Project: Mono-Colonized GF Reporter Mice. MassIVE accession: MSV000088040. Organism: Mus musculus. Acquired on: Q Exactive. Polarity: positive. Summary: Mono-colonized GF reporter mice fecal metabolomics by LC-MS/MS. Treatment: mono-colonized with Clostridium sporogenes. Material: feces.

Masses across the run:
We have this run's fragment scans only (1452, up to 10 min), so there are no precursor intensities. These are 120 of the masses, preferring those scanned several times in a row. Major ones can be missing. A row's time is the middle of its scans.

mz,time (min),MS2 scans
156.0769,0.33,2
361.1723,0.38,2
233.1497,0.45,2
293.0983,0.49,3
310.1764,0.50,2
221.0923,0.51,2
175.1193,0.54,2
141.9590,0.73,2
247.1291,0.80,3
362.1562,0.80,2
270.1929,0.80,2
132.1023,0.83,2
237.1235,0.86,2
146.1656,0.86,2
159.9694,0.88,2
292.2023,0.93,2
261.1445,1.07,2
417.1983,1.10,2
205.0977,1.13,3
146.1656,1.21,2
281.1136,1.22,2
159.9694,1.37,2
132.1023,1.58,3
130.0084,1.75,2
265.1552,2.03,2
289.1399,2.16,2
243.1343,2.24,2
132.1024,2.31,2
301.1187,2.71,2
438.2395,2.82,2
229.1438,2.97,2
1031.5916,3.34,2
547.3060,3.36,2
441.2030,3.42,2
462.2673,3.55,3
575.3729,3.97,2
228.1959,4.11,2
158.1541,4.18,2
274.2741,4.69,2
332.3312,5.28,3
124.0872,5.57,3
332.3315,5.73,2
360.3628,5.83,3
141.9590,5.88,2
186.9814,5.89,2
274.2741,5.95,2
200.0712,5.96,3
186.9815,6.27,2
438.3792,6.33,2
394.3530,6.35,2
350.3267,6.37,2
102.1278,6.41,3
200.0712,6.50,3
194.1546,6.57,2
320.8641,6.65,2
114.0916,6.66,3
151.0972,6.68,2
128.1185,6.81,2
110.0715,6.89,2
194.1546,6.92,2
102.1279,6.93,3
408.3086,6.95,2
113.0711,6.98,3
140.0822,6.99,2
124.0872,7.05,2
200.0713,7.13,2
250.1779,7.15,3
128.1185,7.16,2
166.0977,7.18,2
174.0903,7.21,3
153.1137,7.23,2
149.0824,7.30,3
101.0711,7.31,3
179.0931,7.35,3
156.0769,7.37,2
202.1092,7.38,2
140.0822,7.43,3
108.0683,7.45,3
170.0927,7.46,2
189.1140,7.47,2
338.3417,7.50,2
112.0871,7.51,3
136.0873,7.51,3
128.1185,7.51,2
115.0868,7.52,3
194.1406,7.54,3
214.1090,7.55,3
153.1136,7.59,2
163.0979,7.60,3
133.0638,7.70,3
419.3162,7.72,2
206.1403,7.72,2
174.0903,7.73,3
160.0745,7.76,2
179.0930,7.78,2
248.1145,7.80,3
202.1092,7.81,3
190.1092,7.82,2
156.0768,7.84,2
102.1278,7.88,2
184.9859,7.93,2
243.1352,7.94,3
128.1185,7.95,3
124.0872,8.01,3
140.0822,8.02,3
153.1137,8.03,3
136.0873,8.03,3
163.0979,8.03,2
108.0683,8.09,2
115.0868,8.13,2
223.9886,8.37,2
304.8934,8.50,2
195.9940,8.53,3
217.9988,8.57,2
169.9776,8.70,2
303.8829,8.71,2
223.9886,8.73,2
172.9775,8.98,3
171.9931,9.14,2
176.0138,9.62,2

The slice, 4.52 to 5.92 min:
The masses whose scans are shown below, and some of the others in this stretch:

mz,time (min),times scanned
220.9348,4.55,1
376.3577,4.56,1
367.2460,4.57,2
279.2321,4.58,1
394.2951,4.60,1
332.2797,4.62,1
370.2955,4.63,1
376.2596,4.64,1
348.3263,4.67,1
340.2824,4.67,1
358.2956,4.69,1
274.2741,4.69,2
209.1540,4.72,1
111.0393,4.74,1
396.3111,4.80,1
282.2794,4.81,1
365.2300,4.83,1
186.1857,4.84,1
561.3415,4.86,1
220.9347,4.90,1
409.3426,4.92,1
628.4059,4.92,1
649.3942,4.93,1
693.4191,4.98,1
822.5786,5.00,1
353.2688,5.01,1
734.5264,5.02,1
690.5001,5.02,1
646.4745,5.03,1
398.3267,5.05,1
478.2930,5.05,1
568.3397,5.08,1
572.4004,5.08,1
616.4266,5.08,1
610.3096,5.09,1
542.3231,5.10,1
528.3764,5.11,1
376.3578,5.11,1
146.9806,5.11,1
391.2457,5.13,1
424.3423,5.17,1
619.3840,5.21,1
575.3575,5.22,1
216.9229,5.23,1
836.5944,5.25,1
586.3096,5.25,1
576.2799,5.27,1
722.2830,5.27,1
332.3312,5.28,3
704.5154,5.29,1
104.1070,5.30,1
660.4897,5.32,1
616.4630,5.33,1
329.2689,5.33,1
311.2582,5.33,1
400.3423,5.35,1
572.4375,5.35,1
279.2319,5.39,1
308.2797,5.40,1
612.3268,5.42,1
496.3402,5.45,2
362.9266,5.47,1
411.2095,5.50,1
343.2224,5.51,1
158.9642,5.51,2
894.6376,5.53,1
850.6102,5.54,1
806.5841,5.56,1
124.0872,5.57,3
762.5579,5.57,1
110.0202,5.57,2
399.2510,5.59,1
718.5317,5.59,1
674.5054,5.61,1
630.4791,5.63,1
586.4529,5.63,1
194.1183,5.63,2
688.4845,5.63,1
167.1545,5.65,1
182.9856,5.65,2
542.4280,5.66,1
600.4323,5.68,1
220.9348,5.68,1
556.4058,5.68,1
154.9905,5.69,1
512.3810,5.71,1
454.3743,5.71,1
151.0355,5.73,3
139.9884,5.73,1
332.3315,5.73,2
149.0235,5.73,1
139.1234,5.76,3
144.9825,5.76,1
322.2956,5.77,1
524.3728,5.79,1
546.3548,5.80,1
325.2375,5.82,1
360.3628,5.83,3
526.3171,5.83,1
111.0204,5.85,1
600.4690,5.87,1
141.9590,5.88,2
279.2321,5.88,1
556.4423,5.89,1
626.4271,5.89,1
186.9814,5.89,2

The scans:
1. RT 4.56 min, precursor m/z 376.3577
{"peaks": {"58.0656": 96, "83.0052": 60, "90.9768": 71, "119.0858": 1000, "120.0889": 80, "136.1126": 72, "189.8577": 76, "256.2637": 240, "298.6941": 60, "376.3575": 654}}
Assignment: The ion is C25H46NO+. (p = 0.99).
Peaks:
376.3575 C25H46NO+ (precursor)
256.2637 C16H34NO+
136.1126 C9H14N+
119.0858 C9H11+
58.0656 C3H8N+
Chance of each structure for C25H46NO [M]+:
12% CCc1ccc(C[N+](C)(C)CCCCCCCCCCCCCCO)cc1 (in silico)
88% none of these

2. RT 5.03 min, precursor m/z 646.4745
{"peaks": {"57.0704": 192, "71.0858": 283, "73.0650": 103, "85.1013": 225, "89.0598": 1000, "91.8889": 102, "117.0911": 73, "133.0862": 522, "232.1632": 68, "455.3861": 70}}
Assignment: Likely formula C31H64O12 ([M+NH4]+, ion C31H68NO12+). (p = 0.95). Class: Organooxygen compounds.
Peaks:
133.0862 C6H13O3+
117.0911 C6H13O2+
89.0598 C4H9O2+
85.1013 C6H13+
73.0650 C4H9O+
71.0858 C5H11+
57.0704 C4H9+
Chance of each structure for C31H64O12 [M+NH4]+:
45% CCCCCCCCCOCCOCCOCCOCCOCCOCCOCCOCCOCCOCCOCCO
55% none of these

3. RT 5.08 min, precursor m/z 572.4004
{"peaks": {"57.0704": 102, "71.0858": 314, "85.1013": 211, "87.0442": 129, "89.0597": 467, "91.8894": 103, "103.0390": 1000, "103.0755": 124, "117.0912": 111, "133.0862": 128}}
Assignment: Likely formula C27H54O11 ([M+NH4]+, ion C27H58NO11+). (p = 0.99).
Peaks:
133.0862 C6H13O3+
117.0912 C6H13O2+
103.0755 C5H11O2+
103.0390 C4H7O3+
89.0597 C4H9O2+
87.0442 C4H7O2+
85.1013 C6H13+
71.0858 C5H11+
57.0704 C4H9+
Chance of each structure for C27H54O11 [M+NH4]+:
21% CCCCCCCCCOCCOCCOCCOCCOCCOCCOCCOCCOCC(=O)O (in silico)
79% none of these

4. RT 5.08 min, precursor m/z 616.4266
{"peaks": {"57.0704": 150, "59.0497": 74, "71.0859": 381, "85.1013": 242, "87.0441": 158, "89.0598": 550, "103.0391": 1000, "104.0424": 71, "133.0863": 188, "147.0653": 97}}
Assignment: Likely formula C29H58O12 ([M+NH4]+, ion C29H62NO12+). (p = 0.98).
Peaks:
147.0653 C6H11O4+
133.0863 C6H13O3+
103.0391 C4H7O3+
89.0598 C4H9O2+
87.0441 C4H7O2+
85.1013 C6H13+
71.0859 C5H11+
59.0497 C3H7O+
57.0704 C4H9+
Chance of each structure for C29H58O12 [M+NH4]+:
49% CCCCCCCCCOCCOCCOCCOCCOCCOCCOCCOCCOCCOCC(=O)O
4% CCCCCCCCCOCCOCCOC(=O)COCCOCCOCCOCCOCCOCCOCCO (in silico)
47% none of these

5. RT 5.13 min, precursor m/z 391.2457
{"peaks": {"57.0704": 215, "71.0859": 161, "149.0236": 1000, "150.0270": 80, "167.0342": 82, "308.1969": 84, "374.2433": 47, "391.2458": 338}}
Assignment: The ion is C21H36NaO5+. Another ion of the same compound would help confirm this. (p = 0.90).
Peaks:
391.2458 C21H36NaO5+ (precursor)
167.0342 C8H7O4+
149.0236 C8H5O3+
71.0859 C5H11+
57.0704 C4H9+

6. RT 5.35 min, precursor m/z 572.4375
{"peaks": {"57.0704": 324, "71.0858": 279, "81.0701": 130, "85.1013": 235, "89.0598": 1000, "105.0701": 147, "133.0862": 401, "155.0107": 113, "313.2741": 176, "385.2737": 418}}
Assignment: Likely formula C28H58O10 ([M+NH4]+, ion C28H62NO10+). (p = 0.95).
Peaks:
313.2741 C19H37O3+
133.0862 C6H13O3+
105.0701 C8H9+
89.0598 C4H9O2+
85.1013 C6H13+
81.0701 C6H9+
71.0858 C5H11+
57.0704 C4H9+
Chance of each structure for C28H58O10 [M+NH4]+:
44% CCCCCCCCCCOCCOCCOCCOCCOCCOCCOCCOCCOCCO
56% none of these

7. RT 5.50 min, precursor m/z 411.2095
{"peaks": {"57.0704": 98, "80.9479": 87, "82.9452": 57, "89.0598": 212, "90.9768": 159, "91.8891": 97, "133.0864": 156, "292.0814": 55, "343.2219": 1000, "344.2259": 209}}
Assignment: Fragments with one fitting formula: 133.0864 C6H13O3+, 89.0598 C4H9O2+, 57.0704 C4H9+. Possible markers: 133.0864 (polyethylene glycol unit), 89.0598 (polyethylene glycol unit).

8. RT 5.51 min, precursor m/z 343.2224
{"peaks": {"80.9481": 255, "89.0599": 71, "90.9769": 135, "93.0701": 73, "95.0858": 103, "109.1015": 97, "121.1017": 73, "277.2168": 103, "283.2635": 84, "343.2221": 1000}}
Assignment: Fragments with one fitting formula: 121.1017 C9H13+, 109.1015 C8H13+, 95.0858 C7H11+, 93.0701 C7H9+, 89.0599 C4H9O2+. Possible markers: 89.0599 (polyethylene glycol unit).

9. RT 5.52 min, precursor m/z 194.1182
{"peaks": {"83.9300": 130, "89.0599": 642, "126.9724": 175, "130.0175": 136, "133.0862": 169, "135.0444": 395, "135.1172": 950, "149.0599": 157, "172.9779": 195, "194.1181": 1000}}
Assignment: Ion formula probably C11H16NO2+. (p = 0.80).
Peaks:
194.1181 C11H16NO2+ (precursor)
149.0599 C9H9O2+
135.1172 C10H15+
135.0444 C8H7O2+

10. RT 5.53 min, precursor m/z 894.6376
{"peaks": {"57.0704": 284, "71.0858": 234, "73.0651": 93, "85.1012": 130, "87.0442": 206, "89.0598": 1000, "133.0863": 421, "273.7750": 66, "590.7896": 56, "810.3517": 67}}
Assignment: Likely formula C43H88O17 ([M+NH4]+, ion C43H92NO17+). This scan alone may not settle the call. (p = 0.79).
Peaks:
133.0863 C6H13O3+
89.0598 C4H9O2+
87.0442 C4H7O2+
85.1012 C6H13+
73.0651 C4H9O+
71.0858 C5H11+
57.0704 C4H9+

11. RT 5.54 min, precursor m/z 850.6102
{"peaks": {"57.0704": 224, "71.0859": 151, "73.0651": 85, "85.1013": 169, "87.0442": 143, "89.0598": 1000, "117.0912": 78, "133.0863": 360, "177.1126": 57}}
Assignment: [M+NH4]+ of C41H84O16; a weak lead is CCCCCCCCCCCOCCOCCOCCOCCOCCOCCOCCOCCOCCOCCOCCOCCOCCOCCOCCO or something close to it. (p = 0.52).
Peaks:
177.1126 C8H17O4+
133.0863 C6H13O3+
117.0912 C6H13O2+
89.0598 C4H9O2+
87.0442 C4H7O2+
85.1013 C6H13+
73.0651 C4H9O+
71.0859 C5H11+
57.0704 C4H9+
Chance of each structure for C41H84O16 [M+NH4]+:
40% CCCCCCCCCCCOCCOCCOCCOCCOCCOCCOCCOCCOCCOCCOCCOCCOCCOCCOCCO
60% none of these

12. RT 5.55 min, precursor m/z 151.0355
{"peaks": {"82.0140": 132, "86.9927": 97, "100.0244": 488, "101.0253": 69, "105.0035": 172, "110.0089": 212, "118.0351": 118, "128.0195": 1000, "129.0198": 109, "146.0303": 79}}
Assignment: Probably not a sample metabolite as such: magnesium adduct ion, MgC5H7N2O2+. (p = 0.79)

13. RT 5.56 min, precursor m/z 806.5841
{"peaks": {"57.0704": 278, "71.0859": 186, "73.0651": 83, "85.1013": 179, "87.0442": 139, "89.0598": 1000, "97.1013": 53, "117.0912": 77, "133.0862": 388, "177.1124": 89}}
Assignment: [M+NH4]+ of C39H80O15; a weak lead is CCCCCCCCCCCOCCOCCOCCOCCOCCOCCOCCOCCOCCOCCOCCOCCOCCOCCO or something close to it. (p = 0.52).
Peaks:
177.1124 C8H17O4+
133.0862 C6H13O3+
117.0912 C6H13O2+
97.1013 C7H13+
89.0598 C4H9O2+
87.0442 C4H7O2+
85.1013 C6H13+
73.0651 C4H9O+
71.0859 C5H11+
57.0704 C4H9+
Chance of each structure for C39H80O15 [M+NH4]+:
38% CCCCCCCCCCCOCCOCCOCCOCCOCCOCCOCCOCCOCCOCCOCCOCCOCCOCCO
62% none of these

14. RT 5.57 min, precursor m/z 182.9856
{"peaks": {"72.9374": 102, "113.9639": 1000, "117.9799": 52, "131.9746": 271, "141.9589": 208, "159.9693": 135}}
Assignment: Reads as inorganic or metal-containing ion. (p = 0.80)

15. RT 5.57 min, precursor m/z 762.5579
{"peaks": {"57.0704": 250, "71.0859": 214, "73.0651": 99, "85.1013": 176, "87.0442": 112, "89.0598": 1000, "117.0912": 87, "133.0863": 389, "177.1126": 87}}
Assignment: Likely formula C37H76O14 ([M+NH4]+, ion C37H80NO14+). (p = 0.88). Class: Organooxygen compounds.
Peaks:
177.1126 C8H17O4+
133.0863 C6H13O3+
117.0912 C6H13O2+
89.0598 C4H9O2+
87.0442 C4H7O2+
85.1013 C6H13+
73.0651 C4H9O+
71.0859 C5H11+
57.0704 C4H9+
Chance of each structure for C37H76O14 [M+NH4]+:
46% CCCCCCCCCCCOCCOCCOCCOCCOCCOCCOCCOCCOCCOCCOCCOCCOCCO
54% none of these

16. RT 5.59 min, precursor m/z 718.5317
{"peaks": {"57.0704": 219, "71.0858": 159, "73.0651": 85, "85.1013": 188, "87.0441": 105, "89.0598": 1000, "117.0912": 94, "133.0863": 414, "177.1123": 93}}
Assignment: Likely formula C35H72O13 ([M+NH4]+, ion C35H76NO13+). (p = 0.99).
Peaks:
177.1123 C8H17O4+
133.0863 C6H13O3+
117.0912 C6H13O2+
89.0598 C4H9O2+
87.0441 C4H7O2+
85.1013 C6H13+
73.0651 C4H9O+
71.0858 C5H11+
57.0704 C4H9+
Chance of each structure for C35H72O13 [M+NH4]+:
48% CCCCCCCCCCCOCCOCCOCCOCCOCCOCCOCCOCCOCCOCCOCCOCCO
52% none of these

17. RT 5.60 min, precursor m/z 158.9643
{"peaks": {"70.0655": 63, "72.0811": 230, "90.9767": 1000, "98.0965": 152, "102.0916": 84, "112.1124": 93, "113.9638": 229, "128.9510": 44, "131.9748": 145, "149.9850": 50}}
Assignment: Not annotated.

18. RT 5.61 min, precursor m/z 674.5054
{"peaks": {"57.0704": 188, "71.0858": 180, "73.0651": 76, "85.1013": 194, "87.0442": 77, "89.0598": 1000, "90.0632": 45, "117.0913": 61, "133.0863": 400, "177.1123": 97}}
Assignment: [M+NH4]+ of C33H68O12; a weak lead is CCCCCCCCCCCOCCOCCOCCOCCOCCOCCOCCOCCOCCOCCOCCO or something close to it. (p = 0.66). Class: Organooxygen compounds.
Peaks:
177.1123 C8H17O4+
133.0863 C6H13O3+
117.0913 C6H13O2+
89.0598 C4H9O2+
87.0442 C4H7O2+
85.1013 C6H13+
73.0651 C4H9O+
71.0858 C5H11+
57.0704 C4H9+

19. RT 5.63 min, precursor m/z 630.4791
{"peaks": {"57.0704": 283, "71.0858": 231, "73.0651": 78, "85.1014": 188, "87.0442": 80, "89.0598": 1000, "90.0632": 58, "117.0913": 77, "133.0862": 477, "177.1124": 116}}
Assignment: [M+NH4]+ of C31H64O11; a weak lead is CCCCCCCCCCCOCCOCCOCCOCCOCCOCCOCCOCCOCCOCCO or something close to it. (p = 0.60). Class: Organooxygen compounds.
Peaks:
177.1124 C8H17O4+
133.0862 C6H13O3+
117.0913 C6H13O2+
89.0598 C4H9O2+
87.0442 C4H7O2+
85.1014 C6H13+
73.0651 C4H9O+
71.0858 C5H11+
57.0704 C4H9+

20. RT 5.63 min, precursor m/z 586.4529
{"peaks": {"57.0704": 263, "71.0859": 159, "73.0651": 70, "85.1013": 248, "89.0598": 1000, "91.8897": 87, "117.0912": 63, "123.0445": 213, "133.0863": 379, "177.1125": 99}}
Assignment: [M+NH4]+ of C29H60O10; a weak lead is CCCCCCCCCCCOCCOCCOCCOCCOCCOCCOCCOCCOCCO or something close to it. (p = 0.51).
Peaks:
177.1125 C8H17O4+
133.0863 C6H13O3+
123.0445 C7H7O2+
117.0912 C6H13O2+
89.0598 C4H9O2+
85.1013 C6H13+
73.0651 C4H9O+
71.0859 C5H11+
57.0704 C4H9+

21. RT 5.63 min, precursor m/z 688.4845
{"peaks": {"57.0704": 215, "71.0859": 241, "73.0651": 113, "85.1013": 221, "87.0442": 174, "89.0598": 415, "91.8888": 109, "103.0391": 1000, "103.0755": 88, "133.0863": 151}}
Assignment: Likely formula C33H66O13 ([M+NH4]+, ion C33H70NO13+). (p = 0.99).
Peaks:
133.0863 C6H13O3+
103.0755 C5H11O2+
103.0391 C4H7O3+
89.0598 C4H9O2+
87.0442 C4H7O2+
85.1013 C6H13+
73.0651 C4H9O+
71.0859 C5H11+
57.0704 C4H9+
Chance of each structure for C33H66O13 [M+NH4]+:
19% CCCCCCCCCCCOCCOCCOCCOCCOCCOCCOCCOCCOCCOCCOCC(=O)O (in silico)
81% none of these

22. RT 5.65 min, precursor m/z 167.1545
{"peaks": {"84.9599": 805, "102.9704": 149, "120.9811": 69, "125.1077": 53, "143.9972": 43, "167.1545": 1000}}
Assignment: Ion formula probably C10H19N2+. The call may need more than this one scan.

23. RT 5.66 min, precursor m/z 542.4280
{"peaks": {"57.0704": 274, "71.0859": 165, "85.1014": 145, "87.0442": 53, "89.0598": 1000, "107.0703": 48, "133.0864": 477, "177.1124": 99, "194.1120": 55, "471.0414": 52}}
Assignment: [M+NH4]+ of C27H56O9; a weak lead is CCCCCCCCCCCOCCOCCOCCOCCOCCOCCOCCOCCO or something close to it. (p = 0.59). Class: Organooxygen compounds.
Peaks:
177.1124 C8H17O4+
133.0864 C6H13O3+
107.0703 C4H11O3+
89.0598 C4H9O2+
87.0442 C4H7O2+
85.1014 C6H13+
71.0859 C5H11+
57.0704 C4H9+

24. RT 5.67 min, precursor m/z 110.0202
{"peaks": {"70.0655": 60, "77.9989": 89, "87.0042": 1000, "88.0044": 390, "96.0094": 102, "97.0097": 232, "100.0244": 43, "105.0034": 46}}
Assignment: Reads as inorganic or metal-containing ion. (p = 0.91)

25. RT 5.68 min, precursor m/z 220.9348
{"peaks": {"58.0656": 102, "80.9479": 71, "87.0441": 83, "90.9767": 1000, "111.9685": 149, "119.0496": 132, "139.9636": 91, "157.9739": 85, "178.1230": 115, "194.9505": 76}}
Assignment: Reads as inorganic or metal-containing ion. (p = 0.80)

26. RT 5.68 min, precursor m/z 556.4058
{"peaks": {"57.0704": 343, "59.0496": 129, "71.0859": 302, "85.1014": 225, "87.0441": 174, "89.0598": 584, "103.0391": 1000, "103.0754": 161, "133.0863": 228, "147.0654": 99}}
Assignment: Likely CCCCCCCCCCCOCCOCCOCCOCCOCCOCCOCCOCC(=O)O or a close isomer (C27H54O10, [M+NH4]+). (p = 0.74).
Peaks:
147.0654 C6H11O4+
133.0863 C6H13O3+
103.0754 C5H11O2+
103.0391 C4H7O3+
89.0598 C4H9O2+
87.0441 C4H7O2+
85.1014 C6H13+
71.0859 C5H11+
59.0496 C3H7O+
57.0704 C4H9+

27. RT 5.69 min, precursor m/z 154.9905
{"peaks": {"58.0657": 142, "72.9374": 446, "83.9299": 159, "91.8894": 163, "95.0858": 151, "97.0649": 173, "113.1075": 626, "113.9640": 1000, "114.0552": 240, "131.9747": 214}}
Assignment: Probably not a sample metabolite as such: iron adduct ion, FeC4H7N2O+. This scan alone may not settle the call. (p = 0.92)

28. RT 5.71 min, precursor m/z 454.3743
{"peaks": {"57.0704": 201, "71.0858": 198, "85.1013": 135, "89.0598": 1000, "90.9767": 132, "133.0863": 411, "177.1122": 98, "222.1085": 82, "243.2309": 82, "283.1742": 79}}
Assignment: Likely formula C23H48O7 ([M+NH4]+, ion C23H52NO7+). This scan alone may not settle the call. (p = 0.72).
Peaks:
177.1122 C8H17O4+
133.0863 C6H13O3+
89.0598 C4H9O2+
85.1013 C6H13+
71.0858 C5H11+
57.0704 C4H9+
Chance of each structure for C23H48O7 [M+NH4]+:
13% CCCCCCCCCCCOCCOCCOCCOCCOCCOCCO
87% none of these

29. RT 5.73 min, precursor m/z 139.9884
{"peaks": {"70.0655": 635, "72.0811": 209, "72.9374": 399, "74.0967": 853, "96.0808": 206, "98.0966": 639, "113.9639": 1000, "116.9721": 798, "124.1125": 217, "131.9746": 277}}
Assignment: Reads as inorganic or metal-containing ion. This scan alone may not settle the call. (p = 0.78)

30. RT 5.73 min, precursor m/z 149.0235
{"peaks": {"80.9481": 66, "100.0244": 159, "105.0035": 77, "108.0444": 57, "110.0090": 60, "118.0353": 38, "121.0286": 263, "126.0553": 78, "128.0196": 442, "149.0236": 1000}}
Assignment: The ion is C8H5O3+. This scan alone may not settle the call.

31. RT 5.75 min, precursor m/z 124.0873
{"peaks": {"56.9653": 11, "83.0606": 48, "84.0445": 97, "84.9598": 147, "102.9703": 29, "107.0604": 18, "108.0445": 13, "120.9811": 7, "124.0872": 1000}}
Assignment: Ion formula probably C6H10N3+. The call may need more than this one scan.

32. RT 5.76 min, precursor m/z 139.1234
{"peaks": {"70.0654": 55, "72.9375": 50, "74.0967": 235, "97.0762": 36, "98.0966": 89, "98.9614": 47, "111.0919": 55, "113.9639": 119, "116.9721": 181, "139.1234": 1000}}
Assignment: Ion formula probably C8H15N2+. The call may need more than this one scan. (p = 0.73).
Peaks:
139.1234 C8H15N2+ (precursor)
111.0919 C6H11N2+
98.0966 C6H12N+
97.0762 C5H9N2+
74.0967 C4H12N+
70.0654 C4H8N+

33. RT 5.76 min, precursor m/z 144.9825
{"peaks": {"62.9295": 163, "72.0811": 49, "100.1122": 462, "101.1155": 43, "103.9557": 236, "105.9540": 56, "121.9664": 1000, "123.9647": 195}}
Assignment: Reads as inorganic or metal-containing ion. (p = 0.80)

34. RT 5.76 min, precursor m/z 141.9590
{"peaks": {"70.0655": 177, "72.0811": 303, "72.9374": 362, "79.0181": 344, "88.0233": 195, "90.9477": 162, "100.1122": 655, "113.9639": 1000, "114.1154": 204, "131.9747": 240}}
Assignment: Losses from the precursor: CO to 113.9639.

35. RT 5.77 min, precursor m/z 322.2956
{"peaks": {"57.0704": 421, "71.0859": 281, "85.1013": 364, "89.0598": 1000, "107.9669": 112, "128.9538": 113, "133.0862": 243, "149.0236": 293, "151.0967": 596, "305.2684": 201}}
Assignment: [M+NH4]+ of C17H36O4; a weak lead is 2-[2-(2-undecoxyethoxy)ethoxy]ethanol, CCCCCCCCCCCOCCOCCOCCO or something close to it. (p = 0.70).
Peaks:
305.2684 C17H37O4+
151.0967 C6H15O4+
85.1013 C6H13+
71.0859 C5H11+
57.0704 C4H9+

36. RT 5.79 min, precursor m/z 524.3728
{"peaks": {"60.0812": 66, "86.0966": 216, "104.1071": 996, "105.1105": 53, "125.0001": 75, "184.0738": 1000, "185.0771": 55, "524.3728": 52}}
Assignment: LPC 18:0, C26H54NO7P, [M+H]+; lysophosphatidylcholine by its class-specific fragments.
Peaks:
524.3728 C26H55NO7P+ (precursor)
184.0738 C5H15NO4P+
125.0001 C2H6O4P+
104.1071 C5H14NO+
86.0966 C5H12N+
60.0812 C3H10N+

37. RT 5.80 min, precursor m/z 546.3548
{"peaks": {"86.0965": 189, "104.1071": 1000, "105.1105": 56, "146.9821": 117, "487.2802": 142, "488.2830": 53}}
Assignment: Elutes with scan 36, and together they fit one molecule, C26H54NO7P, as [M+H]+ there and [M+Na]+ here. That would make the ion C26H54NNaO7P+.
Peaks:
487.2802 C23H45NaO7P+
146.9821 C2H5NaO4P+
104.1071 C5H14NO+
86.0965 C5H12N+

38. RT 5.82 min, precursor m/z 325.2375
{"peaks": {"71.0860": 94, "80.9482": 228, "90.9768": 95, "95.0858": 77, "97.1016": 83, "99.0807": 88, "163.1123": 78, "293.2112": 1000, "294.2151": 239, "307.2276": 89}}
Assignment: A weak lead: FA 18:3;O2 methyl ester, C19H32O4, [M+H]+. (p = 0.64).
Peaks:
307.2276 C19H31O3+
293.2112 C18H29O3+
163.1123 C11H15O+
99.0807 C6H11O+
97.1016 C7H13+
95.0858 C7H11+
71.0860 C5H11+

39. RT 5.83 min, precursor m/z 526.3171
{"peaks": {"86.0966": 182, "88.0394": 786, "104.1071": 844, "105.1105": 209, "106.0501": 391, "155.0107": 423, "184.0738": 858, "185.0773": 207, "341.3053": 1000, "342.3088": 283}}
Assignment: Fragments with one fitting formula: 106.0501 C3H8NO3+, 104.1071 C5H14NO+, 88.0394 C3H6NO2+, 86.0966 C5H12N+. Possible markers: 104.1071 (choline).

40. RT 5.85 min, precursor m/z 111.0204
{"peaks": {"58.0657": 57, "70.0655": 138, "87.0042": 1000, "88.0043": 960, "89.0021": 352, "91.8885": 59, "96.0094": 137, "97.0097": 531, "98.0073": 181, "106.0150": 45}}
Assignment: Unknown.

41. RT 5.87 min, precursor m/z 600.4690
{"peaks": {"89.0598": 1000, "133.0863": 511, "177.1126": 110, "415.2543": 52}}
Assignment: Likely Polidocanol, CCCCCCCCCCCCOCCOCCOCCOCCOCCOCCOCCOCCOCCO or a close isomer (C30H62O10, [M+NH4]+). (p = 0.85).
Peaks:
415.2543 C18H39O10+
177.1126 C8H17O4+
133.0863 C6H13O3+
89.0598 C4H9O2+

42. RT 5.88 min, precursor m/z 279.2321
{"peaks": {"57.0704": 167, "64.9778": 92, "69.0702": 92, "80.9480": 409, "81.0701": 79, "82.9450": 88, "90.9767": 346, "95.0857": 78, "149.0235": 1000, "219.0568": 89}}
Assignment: Ion formula probably C18H31O2+. Some main peaks are unassigned, so the spectrum may be mixed.

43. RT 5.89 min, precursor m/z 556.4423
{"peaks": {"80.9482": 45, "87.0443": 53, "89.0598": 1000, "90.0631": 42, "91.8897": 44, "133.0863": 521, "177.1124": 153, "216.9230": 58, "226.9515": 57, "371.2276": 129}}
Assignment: Likely Octaethylene glycol monododecyl ether, CCCCCCCCCCCCOCCOCCOCCOCCOCCOCCOCCOCCO or a close isomer (C28H58O9, [M+NH4]+). (p = 0.73).
Peaks:
371.2276 C16H35O9+
177.1124 C8H17O4+
133.0863 C6H13O3+
89.0598 C4H9O2+
87.0443 C4H7O2+

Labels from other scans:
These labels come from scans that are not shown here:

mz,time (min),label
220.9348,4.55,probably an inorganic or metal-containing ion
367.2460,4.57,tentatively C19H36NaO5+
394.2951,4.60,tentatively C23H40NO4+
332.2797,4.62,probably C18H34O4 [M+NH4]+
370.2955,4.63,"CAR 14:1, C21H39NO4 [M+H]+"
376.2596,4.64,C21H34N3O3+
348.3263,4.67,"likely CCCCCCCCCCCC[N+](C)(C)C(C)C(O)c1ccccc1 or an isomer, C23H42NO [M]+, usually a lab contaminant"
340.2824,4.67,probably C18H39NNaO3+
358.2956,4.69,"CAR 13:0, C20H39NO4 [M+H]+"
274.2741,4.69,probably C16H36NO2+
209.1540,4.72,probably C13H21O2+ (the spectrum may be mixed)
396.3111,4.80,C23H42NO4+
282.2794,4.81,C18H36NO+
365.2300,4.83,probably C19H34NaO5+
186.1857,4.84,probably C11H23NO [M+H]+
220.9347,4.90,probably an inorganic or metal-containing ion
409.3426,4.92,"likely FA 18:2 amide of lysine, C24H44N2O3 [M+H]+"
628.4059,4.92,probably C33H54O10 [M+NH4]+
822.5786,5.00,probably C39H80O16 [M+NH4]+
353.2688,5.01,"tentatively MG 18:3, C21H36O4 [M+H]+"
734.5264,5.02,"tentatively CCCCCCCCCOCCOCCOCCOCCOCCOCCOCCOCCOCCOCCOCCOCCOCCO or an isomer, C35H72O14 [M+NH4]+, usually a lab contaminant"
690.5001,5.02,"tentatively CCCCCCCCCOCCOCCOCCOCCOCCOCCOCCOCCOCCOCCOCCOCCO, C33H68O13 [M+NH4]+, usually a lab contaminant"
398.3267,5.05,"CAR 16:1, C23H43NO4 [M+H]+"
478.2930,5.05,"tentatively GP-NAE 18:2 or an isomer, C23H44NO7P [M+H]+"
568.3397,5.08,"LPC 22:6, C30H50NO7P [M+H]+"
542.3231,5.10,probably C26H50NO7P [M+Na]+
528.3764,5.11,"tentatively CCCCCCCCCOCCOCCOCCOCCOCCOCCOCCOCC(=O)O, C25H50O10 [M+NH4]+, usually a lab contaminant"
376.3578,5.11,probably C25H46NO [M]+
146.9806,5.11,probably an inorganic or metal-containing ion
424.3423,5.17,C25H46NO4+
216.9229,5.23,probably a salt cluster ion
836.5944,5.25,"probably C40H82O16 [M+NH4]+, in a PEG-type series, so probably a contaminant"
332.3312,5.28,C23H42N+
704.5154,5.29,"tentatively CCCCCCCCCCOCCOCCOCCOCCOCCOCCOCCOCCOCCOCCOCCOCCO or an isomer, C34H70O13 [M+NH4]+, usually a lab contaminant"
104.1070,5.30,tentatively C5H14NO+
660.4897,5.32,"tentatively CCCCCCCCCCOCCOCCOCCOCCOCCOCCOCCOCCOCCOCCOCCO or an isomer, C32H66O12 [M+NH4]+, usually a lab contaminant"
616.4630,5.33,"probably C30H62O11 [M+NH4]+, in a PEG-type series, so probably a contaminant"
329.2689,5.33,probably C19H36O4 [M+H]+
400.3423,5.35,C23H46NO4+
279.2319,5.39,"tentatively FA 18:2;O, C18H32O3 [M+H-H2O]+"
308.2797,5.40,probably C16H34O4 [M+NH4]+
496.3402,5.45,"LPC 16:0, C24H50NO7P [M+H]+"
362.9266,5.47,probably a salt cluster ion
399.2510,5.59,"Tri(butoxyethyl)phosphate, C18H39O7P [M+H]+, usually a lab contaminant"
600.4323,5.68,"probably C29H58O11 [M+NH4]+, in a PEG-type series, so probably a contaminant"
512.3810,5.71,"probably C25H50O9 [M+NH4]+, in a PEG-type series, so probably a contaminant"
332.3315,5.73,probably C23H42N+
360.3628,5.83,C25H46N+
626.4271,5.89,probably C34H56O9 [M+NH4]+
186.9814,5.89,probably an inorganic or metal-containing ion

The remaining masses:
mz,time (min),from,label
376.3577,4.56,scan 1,C25H46NO+
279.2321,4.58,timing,probably [M+H-2H2O]+ of the molecule that gives 332.2797 (C18H34O4)
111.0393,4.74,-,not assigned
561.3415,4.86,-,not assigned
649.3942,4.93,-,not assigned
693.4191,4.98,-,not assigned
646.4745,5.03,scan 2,probably C31H64O12 [M+NH4]+
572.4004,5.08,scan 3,probably C27H54O11 [M+NH4]+
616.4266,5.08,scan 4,probably C29H58O12 [M+NH4]+
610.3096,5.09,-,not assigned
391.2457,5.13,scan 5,probably C21H36NaO5+
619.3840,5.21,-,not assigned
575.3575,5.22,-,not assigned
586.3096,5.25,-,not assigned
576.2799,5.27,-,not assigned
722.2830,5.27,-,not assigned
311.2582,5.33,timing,probably [M+H-H2O]+ of the molecule that gives 329.2689 (C19H36O4)
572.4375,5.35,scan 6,"probably C28H58O10 [M+NH4]+, in a PEG-type series, so probably a contaminant"
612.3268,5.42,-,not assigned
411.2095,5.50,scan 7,not assigned
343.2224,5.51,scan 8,not assigned
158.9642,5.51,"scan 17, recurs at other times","not assigned (perhaps background, or a peak's tail)"
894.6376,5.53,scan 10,"probably C43H88O17 [M+NH4]+, in a PEG-type series, so probably a contaminant"
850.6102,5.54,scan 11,"tentatively CCCCCCCCCCCOCCOCCOCCOCCOCCOCCOCCOCCOCCOCCOCCOCCOCCOCCOCCO or an isomer, C41H84O16 [M+NH4]+, usually a lab contaminant"
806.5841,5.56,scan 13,"tentatively CCCCCCCCCCCOCCOCCOCCOCCOCCOCCOCCOCCOCCOCCOCCOCCOCCOCCO or an isomer, C39H80O15 [M+NH4]+, usually a lab contaminant"
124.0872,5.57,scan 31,tentatively C6H10N3+
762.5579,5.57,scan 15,"probably C37H76O14 [M+NH4]+, in a PEG-type series, so probably a contaminant"
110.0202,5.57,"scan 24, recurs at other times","probably an inorganic or metal-containing ion (perhaps background, or a peak's tail)"
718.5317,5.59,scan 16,"probably C35H72O13 [M+NH4]+, in a PEG-type series, so probably a contaminant"
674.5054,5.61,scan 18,"tentatively CCCCCCCCCCCOCCOCCOCCOCCOCCOCCOCCOCCOCCOCCOCCO or an isomer, C33H68O12 [M+NH4]+, usually a lab contaminant"
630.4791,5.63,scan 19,"tentatively CCCCCCCCCCCOCCOCCOCCOCCOCCOCCOCCOCCOCCOCCO or an isomer, C31H64O11 [M+NH4]+, usually a lab contaminant"
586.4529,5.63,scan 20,"tentatively CCCCCCCCCCCOCCOCCOCCOCCOCCOCCOCCOCCOCCO or an isomer, C29H60O10 [M+NH4]+, usually a lab contaminant"
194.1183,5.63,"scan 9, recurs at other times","tentatively C11H16NO2+ (perhaps background, or a peak's tail)"
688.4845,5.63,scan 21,"probably C33H66O13 [M+NH4]+, in a PEG-type series, so probably a contaminant"
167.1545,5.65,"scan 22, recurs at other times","tentatively C10H19N2+ (perhaps background, or a peak's tail)"
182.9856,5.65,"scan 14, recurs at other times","probably an inorganic or metal-containing ion (perhaps background, or a peak's tail)"
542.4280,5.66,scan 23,"tentatively CCCCCCCCCCCOCCOCCOCCOCCOCCOCCOCCOCCO or an isomer, C27H56O9 [M+NH4]+, usually a lab contaminant"
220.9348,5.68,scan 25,probably an inorganic or metal-containing ion
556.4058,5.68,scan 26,"likely CCCCCCCCCCCOCCOCCOCCOCCOCCOCCOCCOCC(=O)O or an isomer, C27H54O10 [M+NH4]+, usually a lab contaminant"
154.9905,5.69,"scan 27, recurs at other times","probably an iron adduct ion (perhaps background, or a peak's tail)"
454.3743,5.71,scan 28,probably C23H48O7 [M+NH4]+
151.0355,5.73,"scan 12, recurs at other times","probably a magnesium adduct ion (perhaps background, or a peak's tail)"
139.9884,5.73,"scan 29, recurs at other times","probably an inorganic or metal-containing ion (perhaps background, or a peak's tail)"
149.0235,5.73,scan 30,probably C8H5O3+
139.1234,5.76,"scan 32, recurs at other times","tentatively C8H15N2+ (perhaps background, or a peak's tail)"
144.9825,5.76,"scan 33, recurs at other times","probably an inorganic or metal-containing ion (perhaps background, or a peak's tail)"
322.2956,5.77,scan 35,"tentatively 2-[2-(2-undecoxyethoxy)ethoxy]ethanol or an isomer, C17H36O4 [M+NH4]+, usually a lab contaminant"
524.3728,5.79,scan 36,"LPC 18:0, C26H54NO7P [M+H]+"
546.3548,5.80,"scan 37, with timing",probably [M+Na]+ of the molecule that gives 524.3728 (LPC 18:0)
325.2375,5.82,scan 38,"tentatively FA 18:3;O2 methyl ester, C19H32O4 [M+H]+"
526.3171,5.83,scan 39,not assigned
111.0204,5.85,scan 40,not assigned
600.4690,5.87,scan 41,"likely Polidocanol or an isomer, C30H62O10 [M+NH4]+, usually a lab contaminant"
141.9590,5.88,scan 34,not assigned
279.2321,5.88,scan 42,tentatively C18H31O2+ (the spectrum may be mixed)
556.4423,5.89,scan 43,"likely Octaethylene glycol monododecyl ether or an isomer, C28H58O9 [M+NH4]+, usually a lab contaminant"

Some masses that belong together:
- At 4.62 min, 2 masses probably come from one molecule, C18H34O4: 332.2797 [M+NH4]+ and 279.2321 [M+H-2H2O]+.
- At 5.33 min, 2 masses probably come from one molecule, C19H36O4: 329.2689 [M+H]+ and 311.2582 [M+H-H2O]+.
- At 5.79 min, 2 masses probably come from one molecule, LPC 18:0 (C26H54NO7P): 524.3728 [M+H]+ and 546.3548 [M+Na]+.